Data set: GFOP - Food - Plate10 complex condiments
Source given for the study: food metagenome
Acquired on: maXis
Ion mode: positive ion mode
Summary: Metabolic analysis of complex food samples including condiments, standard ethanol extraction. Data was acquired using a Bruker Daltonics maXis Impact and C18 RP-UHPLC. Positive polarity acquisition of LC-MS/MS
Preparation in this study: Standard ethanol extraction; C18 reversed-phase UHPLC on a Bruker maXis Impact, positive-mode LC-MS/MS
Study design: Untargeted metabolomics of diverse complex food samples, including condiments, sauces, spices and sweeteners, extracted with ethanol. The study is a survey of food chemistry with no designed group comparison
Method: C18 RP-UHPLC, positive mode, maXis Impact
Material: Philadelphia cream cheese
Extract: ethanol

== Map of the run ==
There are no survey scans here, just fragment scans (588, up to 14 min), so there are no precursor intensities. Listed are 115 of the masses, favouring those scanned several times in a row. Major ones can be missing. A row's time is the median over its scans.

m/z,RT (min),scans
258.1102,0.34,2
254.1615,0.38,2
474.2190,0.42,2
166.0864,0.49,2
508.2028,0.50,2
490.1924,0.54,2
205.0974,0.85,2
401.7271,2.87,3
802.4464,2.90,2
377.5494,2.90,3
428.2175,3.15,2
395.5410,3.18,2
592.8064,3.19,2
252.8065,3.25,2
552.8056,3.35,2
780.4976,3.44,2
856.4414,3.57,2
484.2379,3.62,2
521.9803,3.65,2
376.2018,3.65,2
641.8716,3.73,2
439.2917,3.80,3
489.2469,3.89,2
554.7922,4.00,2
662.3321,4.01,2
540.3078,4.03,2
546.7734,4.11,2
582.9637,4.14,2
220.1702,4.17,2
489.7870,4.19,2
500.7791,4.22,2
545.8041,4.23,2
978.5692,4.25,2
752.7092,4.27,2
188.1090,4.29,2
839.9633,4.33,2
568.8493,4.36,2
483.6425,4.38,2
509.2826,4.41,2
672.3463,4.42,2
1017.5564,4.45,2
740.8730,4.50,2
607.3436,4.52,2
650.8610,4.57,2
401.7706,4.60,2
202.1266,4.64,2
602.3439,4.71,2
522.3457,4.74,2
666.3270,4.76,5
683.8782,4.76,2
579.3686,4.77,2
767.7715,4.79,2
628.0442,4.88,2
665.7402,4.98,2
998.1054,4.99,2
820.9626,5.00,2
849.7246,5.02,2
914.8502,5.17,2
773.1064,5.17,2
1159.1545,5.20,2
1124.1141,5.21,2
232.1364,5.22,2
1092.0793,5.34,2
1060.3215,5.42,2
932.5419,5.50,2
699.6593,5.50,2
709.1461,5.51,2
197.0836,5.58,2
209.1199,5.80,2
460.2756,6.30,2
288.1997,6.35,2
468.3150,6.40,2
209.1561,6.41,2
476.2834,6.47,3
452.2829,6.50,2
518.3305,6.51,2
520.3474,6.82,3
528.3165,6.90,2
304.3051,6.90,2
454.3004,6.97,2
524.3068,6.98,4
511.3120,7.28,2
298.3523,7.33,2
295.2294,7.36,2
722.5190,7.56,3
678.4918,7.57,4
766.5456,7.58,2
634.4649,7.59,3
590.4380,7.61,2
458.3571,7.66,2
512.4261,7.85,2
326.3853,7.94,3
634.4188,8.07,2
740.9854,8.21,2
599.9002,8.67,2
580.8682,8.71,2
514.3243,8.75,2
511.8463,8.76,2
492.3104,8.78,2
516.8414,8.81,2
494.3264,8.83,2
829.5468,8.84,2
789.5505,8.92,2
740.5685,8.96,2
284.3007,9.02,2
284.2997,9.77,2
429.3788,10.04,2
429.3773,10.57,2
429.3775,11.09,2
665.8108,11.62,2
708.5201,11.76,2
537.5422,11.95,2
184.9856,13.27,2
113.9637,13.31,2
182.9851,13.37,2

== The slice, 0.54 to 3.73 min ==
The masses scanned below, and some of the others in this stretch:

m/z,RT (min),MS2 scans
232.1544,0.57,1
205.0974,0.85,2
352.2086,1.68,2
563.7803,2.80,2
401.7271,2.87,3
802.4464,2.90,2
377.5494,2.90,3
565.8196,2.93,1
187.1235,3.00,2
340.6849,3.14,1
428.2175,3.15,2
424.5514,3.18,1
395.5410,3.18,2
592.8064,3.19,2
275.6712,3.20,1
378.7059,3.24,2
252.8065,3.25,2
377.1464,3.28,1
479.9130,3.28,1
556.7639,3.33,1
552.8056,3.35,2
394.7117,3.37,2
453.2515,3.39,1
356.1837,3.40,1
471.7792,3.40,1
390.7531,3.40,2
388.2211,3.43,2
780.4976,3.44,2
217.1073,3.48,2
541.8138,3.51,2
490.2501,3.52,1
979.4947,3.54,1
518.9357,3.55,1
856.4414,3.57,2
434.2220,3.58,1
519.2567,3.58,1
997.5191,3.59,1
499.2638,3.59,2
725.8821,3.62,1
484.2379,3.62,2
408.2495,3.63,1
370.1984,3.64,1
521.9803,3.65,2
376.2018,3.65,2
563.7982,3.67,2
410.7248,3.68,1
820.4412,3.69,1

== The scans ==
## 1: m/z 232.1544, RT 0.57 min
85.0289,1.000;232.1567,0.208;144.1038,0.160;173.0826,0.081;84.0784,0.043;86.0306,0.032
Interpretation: Best ion formula, uncertain: C11H22NO4+. The call may need more than this one scan.
Peak formulas, by exact mass:
m/z 232.1567 C11H22NO4+ precursor
m/z 85.0289 C4H5O2+ loss of C7H17NO2

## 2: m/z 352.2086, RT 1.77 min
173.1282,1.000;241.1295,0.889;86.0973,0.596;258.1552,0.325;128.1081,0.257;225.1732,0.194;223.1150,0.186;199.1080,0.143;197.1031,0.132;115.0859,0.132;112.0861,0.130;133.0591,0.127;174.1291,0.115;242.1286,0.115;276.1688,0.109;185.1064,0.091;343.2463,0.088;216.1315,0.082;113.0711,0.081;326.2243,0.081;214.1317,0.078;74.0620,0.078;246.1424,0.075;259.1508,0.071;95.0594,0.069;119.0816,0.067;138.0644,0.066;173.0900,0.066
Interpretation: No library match. No confident formula. Small ions: 128.1081 C7H14NO+, 119.0816 C4H11N2O2+, 115.0859 C5H11N2O+, 113.0711 C5H9N2O+, 86.0973 C5H12N+. Often a marker: 86.0973 (leucine or isoleucine immonium); isomers are possible.

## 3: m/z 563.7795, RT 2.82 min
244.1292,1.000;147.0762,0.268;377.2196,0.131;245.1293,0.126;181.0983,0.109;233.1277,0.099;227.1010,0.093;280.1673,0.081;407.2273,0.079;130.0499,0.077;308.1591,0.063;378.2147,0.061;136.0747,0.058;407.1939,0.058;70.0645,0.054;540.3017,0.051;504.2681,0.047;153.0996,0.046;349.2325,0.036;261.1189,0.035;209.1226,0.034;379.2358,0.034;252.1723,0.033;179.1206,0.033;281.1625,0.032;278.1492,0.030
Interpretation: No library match. No confident formula. Small ions: 147.0762 C5H11N2O3+, 130.0499 C5H8NO3+, 70.0645 C4H8N+.

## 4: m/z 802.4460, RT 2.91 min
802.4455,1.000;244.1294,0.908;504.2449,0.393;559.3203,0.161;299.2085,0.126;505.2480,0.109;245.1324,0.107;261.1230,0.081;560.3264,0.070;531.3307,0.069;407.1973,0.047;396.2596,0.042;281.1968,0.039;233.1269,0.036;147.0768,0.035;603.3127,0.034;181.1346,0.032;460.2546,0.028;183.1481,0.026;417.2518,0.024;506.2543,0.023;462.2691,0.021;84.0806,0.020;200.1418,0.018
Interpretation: Tentatively CC(NC(=O)C(N)CCCCN)C(=O)NC(C(=O)N1CCCC1C(=O)NC(Cc1ccc(O)cc1)C(=O)N1CCCC1C(=O)NC(CCC(N)=O)C(=O)O)C(C)C or a related isomer (C38H59N9O10, [M+H]+). Likely class: Carboxylic acids and derivatives.
Peak formulas, by exact mass:
m/z 802.4455 C38H60N9O10+ precursor
m/z 299.2085 C14H27N4O3+
m/z 261.1230 C14H17N2O3+
m/z 233.1269 C9H13N8+

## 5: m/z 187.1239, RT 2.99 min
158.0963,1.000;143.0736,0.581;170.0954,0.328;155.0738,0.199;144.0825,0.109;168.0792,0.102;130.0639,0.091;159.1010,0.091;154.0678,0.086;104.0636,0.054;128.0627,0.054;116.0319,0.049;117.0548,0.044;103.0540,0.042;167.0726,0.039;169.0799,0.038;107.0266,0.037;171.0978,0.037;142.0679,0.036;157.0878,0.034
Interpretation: Tentatively Tetrahydroharman, CC1NCCc2c1[nH]c1ccccc21 (C12H14N2, [M+H]+).
Possible structures for C12H14N2 [M+H]+ (probability):
Tetrahydroharman, CC1NCCc2c1[nH]c1ccccc21, p=0.62
1-methyl-2,3,4,5-tetrahydro-1H-pyrido[4,3-b]indole, CC1NCCc2[nH]c3ccccc3c21, p=0.06
other, p=0.32
Peak formulas, by exact mass:
m/z 158.0963 C11H12N+ loss of CH3N
m/z 155.0738 C11H9N+•
m/z 143.0736 C10H9N+•
m/z 103.0540 C8H7+ loss of C4H8N2

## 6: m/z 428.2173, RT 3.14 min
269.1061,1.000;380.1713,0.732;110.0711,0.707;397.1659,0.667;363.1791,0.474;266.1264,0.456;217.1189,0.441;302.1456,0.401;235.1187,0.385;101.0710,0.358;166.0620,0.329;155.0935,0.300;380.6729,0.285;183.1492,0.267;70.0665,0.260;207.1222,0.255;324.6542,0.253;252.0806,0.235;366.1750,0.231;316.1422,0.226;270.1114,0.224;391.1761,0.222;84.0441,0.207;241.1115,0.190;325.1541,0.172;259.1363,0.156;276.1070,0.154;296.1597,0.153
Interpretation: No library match. Formula candidates: C23H30N3O5+, score 0.14. Small ions: 110.0711 C5H8N3+, 101.0710 C4H9N2O+, 84.0441 C4H6NO+. Often a marker: 110.0711 (histidine immonium), 84.0441 (glutamate or glutamine fragment); isomers are possible.

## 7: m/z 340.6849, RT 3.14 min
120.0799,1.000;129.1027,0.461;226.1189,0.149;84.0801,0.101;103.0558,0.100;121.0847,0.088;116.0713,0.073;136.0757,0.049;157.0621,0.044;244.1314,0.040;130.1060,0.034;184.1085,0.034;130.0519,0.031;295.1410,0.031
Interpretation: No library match. No confident formula. Small ions: 129.1027 C6H13N2O+, 116.0713 C5H10NO2+, 84.0801 C5H10N+.

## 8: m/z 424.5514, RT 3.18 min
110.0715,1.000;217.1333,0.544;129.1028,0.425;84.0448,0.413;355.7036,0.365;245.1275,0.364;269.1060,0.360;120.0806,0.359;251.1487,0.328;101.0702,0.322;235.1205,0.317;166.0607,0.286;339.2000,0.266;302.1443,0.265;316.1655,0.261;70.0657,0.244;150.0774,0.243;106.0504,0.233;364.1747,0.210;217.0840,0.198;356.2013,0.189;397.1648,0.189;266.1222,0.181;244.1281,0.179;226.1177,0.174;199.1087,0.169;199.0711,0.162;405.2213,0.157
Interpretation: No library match. No confident formula. Small ions: 129.1028 C6H13N2O+, 120.0806 C8H10N+, 106.0504 C3H8NO3+, 101.0702 C4H9N2O+, 84.0448 C4H6NO+, 70.0657 C4H8N+. Often a marker: 120.0806 (phenylalanine immonium), 84.0448 (glutamate or glutamine fragment), 70.0657 (proline immonium); isomers are possible.

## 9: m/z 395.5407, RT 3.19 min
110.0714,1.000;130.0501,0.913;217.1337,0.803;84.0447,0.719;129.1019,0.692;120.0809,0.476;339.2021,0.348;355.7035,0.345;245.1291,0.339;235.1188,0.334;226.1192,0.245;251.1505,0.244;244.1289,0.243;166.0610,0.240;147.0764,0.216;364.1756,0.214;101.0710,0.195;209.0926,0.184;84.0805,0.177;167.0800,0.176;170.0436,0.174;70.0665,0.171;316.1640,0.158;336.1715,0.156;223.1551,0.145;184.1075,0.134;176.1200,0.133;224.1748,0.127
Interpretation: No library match. No confident formula. Small ions: 147.0764 C5H11N2O3+, 130.0501 C5H8NO3+, 120.0809 C8H10N+, 101.0710 C4H9N2O+, 84.0805 C5H10N+, 84.0447 C4H6NO+. Often a marker: 120.0809 (phenylalanine immonium), 84.0805 (lysine or pipecolate immonium), 84.0447 (glutamate or glutamine fragment); isomers are possible.

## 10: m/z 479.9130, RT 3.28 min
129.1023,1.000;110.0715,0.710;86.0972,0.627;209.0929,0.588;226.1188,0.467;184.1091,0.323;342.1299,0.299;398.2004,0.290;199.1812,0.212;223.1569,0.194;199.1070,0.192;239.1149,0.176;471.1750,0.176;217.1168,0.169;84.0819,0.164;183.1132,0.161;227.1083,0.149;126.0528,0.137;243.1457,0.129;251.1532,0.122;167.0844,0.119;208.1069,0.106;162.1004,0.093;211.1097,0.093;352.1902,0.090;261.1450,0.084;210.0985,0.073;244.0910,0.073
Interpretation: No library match. No confident formula. Small ions: 86.0972 C5H12N+, 84.0819 C5H10N+. Often a marker: 86.0972 (leucine or isoleucine immonium), 84.0819 (lysine or pipecolate immonium); isomers are possible.

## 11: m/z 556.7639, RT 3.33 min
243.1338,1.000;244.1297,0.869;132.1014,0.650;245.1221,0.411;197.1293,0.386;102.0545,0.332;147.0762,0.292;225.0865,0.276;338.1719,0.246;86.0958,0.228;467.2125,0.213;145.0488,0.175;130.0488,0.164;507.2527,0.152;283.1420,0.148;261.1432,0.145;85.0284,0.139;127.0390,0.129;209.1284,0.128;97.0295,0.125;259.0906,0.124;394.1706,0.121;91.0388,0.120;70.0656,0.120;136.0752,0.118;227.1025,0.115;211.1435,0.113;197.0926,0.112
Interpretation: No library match. No confident formula. Small ions: 147.0762 C5H11N2O3+, 102.0545 C4H8NO2+, 97.0295 C5H5O2+, 91.0388 C3H7O3+, 86.0958 C5H12N+, 85.0284 C4H5O2+, 70.0656 C4H8N+. Often a marker: 86.0958 (leucine or isoleucine immonium); isomers are possible.

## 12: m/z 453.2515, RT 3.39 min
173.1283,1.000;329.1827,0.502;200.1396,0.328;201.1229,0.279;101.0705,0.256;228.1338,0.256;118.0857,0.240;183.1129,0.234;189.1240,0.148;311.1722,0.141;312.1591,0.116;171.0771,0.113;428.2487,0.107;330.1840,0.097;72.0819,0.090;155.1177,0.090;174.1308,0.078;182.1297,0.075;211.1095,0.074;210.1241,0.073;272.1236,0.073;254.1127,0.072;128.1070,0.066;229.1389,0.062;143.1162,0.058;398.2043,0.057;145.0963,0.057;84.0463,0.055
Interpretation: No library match. No confident formula. Small ions: 145.0963 C6H13N2O2+, 118.0857 C5H12NO2+, 101.0705 C4H9N2O+.

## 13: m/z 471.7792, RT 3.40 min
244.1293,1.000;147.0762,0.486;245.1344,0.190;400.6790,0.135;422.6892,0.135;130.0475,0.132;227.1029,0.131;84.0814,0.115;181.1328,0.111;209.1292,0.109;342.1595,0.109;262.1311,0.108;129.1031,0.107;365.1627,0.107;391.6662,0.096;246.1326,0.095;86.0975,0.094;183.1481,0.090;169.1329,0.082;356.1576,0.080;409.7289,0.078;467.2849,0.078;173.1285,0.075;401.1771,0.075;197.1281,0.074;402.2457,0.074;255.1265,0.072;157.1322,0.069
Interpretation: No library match. No confident formula. Small ions: 147.0762 C5H11N2O3+, 129.1031 C6H13N2O+, 86.0975 C5H12N+, 84.0814 C5H10N+.

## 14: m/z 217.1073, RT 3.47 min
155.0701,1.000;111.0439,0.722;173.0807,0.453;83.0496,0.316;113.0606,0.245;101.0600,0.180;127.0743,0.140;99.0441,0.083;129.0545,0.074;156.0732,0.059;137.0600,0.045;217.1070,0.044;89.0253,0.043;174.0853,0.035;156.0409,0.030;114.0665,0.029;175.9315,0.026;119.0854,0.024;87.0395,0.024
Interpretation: Tentatively Lactone G (AA-DEG), O=C1CCCCC(=O)OCCOCCO1 (C10H16O5, [M+H]+).
Possible structures for C10H16O5 [M+H]+ (probability):
Lactone G (AA-DEG), O=C1CCCCC(=O)OCCOCCO1, p=0.61
other, p=0.39
Peak formulas, by exact mass:
m/z 217.1070 C10H17O5+ precursor
m/z 173.0807 C8H13O4+ loss of C2H4O
m/z 155.0701 C8H11O3+ loss of C2H6O2
m/z 137.0600 C8H9O2+
m/z 129.0545 C6H9O3+ loss of C4H8O2
m/z 113.0606 C6H9O2+ loss of C4H8O3
m/z 111.0439 C6H7O2+ loss of C4H10O3
m/z 101.0600 C5H9O2+ loss of C5H8O3
m/z 99.0441 C5H7O2+ loss of C5H10O3
m/z 83.0496 C5H7O+ loss of C5H10O4

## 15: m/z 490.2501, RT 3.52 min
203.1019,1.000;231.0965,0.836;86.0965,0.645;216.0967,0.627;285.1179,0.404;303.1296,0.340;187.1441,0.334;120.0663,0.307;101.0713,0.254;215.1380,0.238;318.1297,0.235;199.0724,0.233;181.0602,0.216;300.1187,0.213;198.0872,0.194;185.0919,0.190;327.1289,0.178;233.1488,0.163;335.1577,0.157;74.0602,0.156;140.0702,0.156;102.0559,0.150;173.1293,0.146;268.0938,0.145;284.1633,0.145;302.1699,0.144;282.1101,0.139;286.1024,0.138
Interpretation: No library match. No confident formula. Small ions: 120.0663 C4H10NO3+, 102.0559 C4H8NO2+, 101.0713 C4H9N2O+, 86.0965 C5H12N+, 74.0602 C3H8NO+. Often a marker: 86.0965 (leucine or isoleucine immonium); isomers are possible.

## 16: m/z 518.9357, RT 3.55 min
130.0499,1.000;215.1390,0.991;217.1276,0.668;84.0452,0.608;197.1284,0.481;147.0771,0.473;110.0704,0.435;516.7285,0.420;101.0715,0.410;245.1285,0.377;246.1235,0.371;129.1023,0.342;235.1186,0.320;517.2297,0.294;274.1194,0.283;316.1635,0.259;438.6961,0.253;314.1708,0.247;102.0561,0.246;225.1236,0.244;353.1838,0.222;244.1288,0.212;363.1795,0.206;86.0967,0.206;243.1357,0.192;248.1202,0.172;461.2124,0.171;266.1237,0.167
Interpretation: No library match. No confident formula. Small ions: 130.0499 C5H8NO3+, 102.0561 C4H8NO2+, 101.0715 C4H9N2O+, 86.0967 C5H12N+, 84.0452 C4H6NO+. Often a marker: 86.0967 (leucine or isoleucine immonium), 84.0452 (glutamate or glutamine fragment); isomers are possible.

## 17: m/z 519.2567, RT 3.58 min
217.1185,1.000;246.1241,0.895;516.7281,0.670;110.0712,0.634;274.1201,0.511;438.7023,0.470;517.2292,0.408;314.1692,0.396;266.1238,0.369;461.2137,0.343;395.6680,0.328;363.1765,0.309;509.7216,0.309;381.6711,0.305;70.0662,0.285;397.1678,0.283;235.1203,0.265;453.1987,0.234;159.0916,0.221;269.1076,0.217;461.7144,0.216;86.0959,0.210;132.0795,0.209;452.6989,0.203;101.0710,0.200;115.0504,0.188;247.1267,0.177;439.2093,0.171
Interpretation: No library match. No confident formula. Small ions: 159.0916 C10H11N2+, 115.0504 C4H7N2O2+, 110.0712 C5H8N3+, 101.0710 C4H9N2O+, 86.0959 C5H12N+. Often a marker: 159.0916 (tryptophan immonium), 110.0712 (histidine immonium), 86.0959 (leucine or isoleucine immonium); isomers are possible.

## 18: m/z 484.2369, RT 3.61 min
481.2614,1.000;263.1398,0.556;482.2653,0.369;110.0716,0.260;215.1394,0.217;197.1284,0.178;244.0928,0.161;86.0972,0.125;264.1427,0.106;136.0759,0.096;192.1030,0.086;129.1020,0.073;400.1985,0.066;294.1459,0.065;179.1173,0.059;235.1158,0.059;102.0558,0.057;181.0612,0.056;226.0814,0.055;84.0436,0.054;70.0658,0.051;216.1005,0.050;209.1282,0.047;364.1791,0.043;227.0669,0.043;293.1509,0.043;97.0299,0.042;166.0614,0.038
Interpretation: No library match. No confident formula. Small ions: 102.0558 C4H8NO2+, 86.0972 C5H12N+, 70.0658 C4H8N+.

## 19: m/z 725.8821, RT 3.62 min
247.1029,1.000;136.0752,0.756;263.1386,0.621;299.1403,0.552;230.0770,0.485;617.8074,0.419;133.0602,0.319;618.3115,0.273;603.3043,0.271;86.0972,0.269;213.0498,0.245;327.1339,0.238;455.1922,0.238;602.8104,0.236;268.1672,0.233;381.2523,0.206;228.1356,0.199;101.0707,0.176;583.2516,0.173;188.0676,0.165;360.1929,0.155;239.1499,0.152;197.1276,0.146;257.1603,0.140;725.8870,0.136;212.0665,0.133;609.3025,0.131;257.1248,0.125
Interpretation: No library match. No confident formula. Small ions: 101.0707 C4H9N2O+, 86.0972 C5H12N+. Often a marker: 86.0972 (leucine or isoleucine immonium); isomers are possible.

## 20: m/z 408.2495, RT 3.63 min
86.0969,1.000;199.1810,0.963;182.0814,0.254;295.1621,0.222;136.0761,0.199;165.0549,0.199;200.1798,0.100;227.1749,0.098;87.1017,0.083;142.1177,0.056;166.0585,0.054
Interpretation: Tentatively Ile-Ile-Tyr, CCC(C)C(N)C(=O)NC(C(=O)NC(Cc1ccc(O)cc1)C(=O)O)C(C)CC or a related isomer (C21H33N3O5, [M+H]+).
Possible structures for C21H33N3O5 [M+H]+ (probability):
Ile-Ile-Tyr, CCC(C)C(N)C(=O)NC(C(=O)NC(Cc1ccc(O)cc1)C(=O)O)C(C)CC, p=0.14
Ile-Leu-Tyr, CCC(C)C(N)C(=O)NC(CC(C)C)C(=O)NC(Cc1ccc(O)cc1)C(=O)O, p=0.08
Leu-Leu-Tyr, CC(C)CC(N)C(=O)NC(CC(C)C)C(=O)NC(Cc1ccc(O)cc1)C(=O)O, p=0.06
Leu-Ile-Tyr, CCC(C)C(NC(=O)C(N)CC(C)C)C(=O)NC(Cc1ccc(O)cc1)C(=O)O, p=0.06
other, p=0.66
Peak formulas, by exact mass:
m/z 227.1749 C12H23N2O2+ loss of C9H11NO3
m/z 199.1810 C11H23N2O+
m/z 182.0814 C9H12NO3+
m/z 165.0549 C9H9O3+
m/z 136.0761 C8H10NO+
m/z 86.0969 C5H12N+

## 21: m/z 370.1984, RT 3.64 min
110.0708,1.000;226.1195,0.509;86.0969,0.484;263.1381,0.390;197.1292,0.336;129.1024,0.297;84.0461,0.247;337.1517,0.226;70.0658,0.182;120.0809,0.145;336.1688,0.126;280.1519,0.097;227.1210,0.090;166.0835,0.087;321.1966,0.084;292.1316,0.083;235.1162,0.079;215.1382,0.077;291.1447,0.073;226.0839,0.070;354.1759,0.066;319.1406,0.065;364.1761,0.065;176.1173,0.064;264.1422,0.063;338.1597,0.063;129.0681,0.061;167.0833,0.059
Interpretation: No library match. No confident formula. Small ions: 120.0809 C8H10N+, 110.0708 C5H8N3+, 86.0969 C5H12N+, 70.0658 C4H8N+. Often a marker: 110.0708 (histidine immonium), 86.0969 (leucine or isoleucine immonium), 70.0658 (proline immonium); isomers are possible.

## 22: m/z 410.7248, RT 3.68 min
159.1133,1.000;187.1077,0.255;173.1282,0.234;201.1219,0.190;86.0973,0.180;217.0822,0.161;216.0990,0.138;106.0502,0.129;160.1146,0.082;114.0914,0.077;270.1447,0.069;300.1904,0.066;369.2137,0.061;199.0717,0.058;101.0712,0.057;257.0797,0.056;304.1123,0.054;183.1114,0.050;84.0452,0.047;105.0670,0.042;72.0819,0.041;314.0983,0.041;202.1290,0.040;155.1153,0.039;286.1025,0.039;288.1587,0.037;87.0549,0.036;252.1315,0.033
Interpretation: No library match. No confident formula. Small ions: 106.0502 C3H8NO3+, 101.0712 C4H9N2O+, 86.0973 C5H12N+. Often a marker: 86.0973 (leucine or isoleucine immonium); isomers are possible.

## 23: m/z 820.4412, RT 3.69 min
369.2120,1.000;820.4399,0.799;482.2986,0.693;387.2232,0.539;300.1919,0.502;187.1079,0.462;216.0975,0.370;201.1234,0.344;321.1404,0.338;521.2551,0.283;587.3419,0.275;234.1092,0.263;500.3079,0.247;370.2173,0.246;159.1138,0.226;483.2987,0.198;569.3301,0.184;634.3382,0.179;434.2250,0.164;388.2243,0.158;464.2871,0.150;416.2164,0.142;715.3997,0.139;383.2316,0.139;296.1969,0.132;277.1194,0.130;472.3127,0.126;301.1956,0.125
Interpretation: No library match. No confident formula.

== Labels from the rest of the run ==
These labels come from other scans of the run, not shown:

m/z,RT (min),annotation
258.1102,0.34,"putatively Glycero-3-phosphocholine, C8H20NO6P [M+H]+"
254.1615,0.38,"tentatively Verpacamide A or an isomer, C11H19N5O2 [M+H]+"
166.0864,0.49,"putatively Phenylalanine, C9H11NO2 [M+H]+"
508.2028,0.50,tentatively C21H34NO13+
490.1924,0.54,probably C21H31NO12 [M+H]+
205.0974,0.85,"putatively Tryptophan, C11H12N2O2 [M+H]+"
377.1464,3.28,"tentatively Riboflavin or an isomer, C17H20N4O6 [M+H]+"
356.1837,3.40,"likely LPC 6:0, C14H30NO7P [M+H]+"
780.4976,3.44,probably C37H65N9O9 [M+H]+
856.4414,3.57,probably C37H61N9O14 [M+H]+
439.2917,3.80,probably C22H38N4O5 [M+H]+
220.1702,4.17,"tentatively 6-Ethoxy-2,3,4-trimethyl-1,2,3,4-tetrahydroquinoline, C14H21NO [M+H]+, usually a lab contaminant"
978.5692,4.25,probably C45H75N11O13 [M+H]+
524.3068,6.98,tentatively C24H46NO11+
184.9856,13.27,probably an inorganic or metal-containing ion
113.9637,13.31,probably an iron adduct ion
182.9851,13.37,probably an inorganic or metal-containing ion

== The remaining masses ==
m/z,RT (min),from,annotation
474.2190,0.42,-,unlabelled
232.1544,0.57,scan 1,tentatively C11H22NO4+
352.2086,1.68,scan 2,unlabelled
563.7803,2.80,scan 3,unlabelled
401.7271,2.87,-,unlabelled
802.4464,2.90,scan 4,"tentatively CC(NC(=O)C(N)CCCCN)C(=O)NC(C(=O)N1CCCC1C(=O)NC(Cc1ccc(O)cc1)C(=O)N1CCCC1C(=O)NC(CCC(N)=O)C(=O)O)C(C)C or an isomer, C38H59N9O10 [M+H]+"
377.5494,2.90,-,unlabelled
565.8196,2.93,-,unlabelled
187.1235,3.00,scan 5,"tentatively Tetrahydroharman, C12H14N2 [M+H]+"
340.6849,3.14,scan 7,unlabelled
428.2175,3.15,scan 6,unlabelled
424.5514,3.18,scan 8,unlabelled
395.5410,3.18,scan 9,unlabelled
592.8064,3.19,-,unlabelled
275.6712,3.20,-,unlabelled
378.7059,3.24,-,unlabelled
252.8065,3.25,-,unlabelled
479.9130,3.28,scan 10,unlabelled
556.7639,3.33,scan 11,unlabelled
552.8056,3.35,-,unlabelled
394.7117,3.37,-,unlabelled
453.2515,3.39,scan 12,unlabelled
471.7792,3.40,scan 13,unlabelled
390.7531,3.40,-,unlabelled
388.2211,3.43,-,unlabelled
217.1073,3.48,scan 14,"tentatively Lactone G (AA-DEG), C10H16O5 [M+H]+, usually a lab contaminant"
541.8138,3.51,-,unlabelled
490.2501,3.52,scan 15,unlabelled
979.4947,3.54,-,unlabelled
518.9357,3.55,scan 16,unlabelled
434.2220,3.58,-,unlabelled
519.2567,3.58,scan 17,unlabelled
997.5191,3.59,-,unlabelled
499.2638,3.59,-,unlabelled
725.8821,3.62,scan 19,unlabelled
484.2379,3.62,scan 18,unlabelled
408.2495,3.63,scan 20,"tentatively Ile-Ile-Tyr or an isomer, C21H33N3O5 [M+H]+"
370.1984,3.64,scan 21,unlabelled
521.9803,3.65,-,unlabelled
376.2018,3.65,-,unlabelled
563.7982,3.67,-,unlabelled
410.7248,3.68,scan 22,unlabelled
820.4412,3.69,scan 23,unlabelled
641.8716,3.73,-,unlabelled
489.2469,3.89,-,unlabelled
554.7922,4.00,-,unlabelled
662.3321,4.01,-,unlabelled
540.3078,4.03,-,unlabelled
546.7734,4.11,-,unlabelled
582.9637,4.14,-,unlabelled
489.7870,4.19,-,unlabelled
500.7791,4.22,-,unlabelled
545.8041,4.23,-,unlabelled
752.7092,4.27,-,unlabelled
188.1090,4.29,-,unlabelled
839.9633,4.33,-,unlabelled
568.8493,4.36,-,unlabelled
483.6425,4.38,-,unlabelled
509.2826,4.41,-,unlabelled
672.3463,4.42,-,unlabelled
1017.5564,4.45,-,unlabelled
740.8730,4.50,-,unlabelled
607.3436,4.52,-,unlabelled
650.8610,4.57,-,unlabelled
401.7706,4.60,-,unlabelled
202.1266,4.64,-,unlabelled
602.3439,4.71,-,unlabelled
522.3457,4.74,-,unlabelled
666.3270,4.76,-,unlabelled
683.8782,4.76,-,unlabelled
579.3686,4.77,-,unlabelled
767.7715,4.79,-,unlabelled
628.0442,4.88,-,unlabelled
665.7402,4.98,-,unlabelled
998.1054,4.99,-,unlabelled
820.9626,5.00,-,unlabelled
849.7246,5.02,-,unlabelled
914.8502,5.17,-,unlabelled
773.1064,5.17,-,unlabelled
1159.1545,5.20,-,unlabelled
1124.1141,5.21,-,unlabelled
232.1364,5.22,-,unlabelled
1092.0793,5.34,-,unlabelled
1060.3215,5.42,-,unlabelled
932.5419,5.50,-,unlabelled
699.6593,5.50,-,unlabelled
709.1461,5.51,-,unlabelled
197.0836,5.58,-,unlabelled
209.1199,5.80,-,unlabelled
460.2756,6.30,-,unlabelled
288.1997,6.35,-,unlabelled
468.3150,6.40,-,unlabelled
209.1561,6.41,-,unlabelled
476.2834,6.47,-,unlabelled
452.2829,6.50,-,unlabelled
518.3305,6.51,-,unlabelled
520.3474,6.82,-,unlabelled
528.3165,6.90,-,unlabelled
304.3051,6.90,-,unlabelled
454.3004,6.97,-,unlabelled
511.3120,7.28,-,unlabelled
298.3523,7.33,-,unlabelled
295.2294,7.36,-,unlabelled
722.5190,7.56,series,"likely an ethoxylated polymer, in a series 44.026 Da apart in neutral mass"
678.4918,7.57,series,"likely an ethoxylated polymer, in a series 44.026 Da apart in neutral mass"
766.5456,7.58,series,"likely an ethoxylated polymer, in a series 44.026 Da apart in neutral mass"
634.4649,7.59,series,"likely an ethoxylated polymer, in a series 44.026 Da apart in neutral mass"
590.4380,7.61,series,"likely an ethoxylated polymer, in a series 44.026 Da apart in neutral mass"
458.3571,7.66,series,"likely an ethoxylated polymer, in a series 44.026 Da apart in neutral mass"
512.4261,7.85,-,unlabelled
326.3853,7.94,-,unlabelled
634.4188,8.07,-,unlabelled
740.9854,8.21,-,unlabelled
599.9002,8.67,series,"likely an ethoxylated polymer, in a series 44.026 Da apart in neutral mass"
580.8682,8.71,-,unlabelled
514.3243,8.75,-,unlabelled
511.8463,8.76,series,"likely an ethoxylated polymer, in a series 44.026 Da apart in neutral mass"
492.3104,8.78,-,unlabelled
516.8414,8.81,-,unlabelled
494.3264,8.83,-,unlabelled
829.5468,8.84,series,"likely an ethoxylated polymer, in a series 44.026 Da apart in neutral mass"
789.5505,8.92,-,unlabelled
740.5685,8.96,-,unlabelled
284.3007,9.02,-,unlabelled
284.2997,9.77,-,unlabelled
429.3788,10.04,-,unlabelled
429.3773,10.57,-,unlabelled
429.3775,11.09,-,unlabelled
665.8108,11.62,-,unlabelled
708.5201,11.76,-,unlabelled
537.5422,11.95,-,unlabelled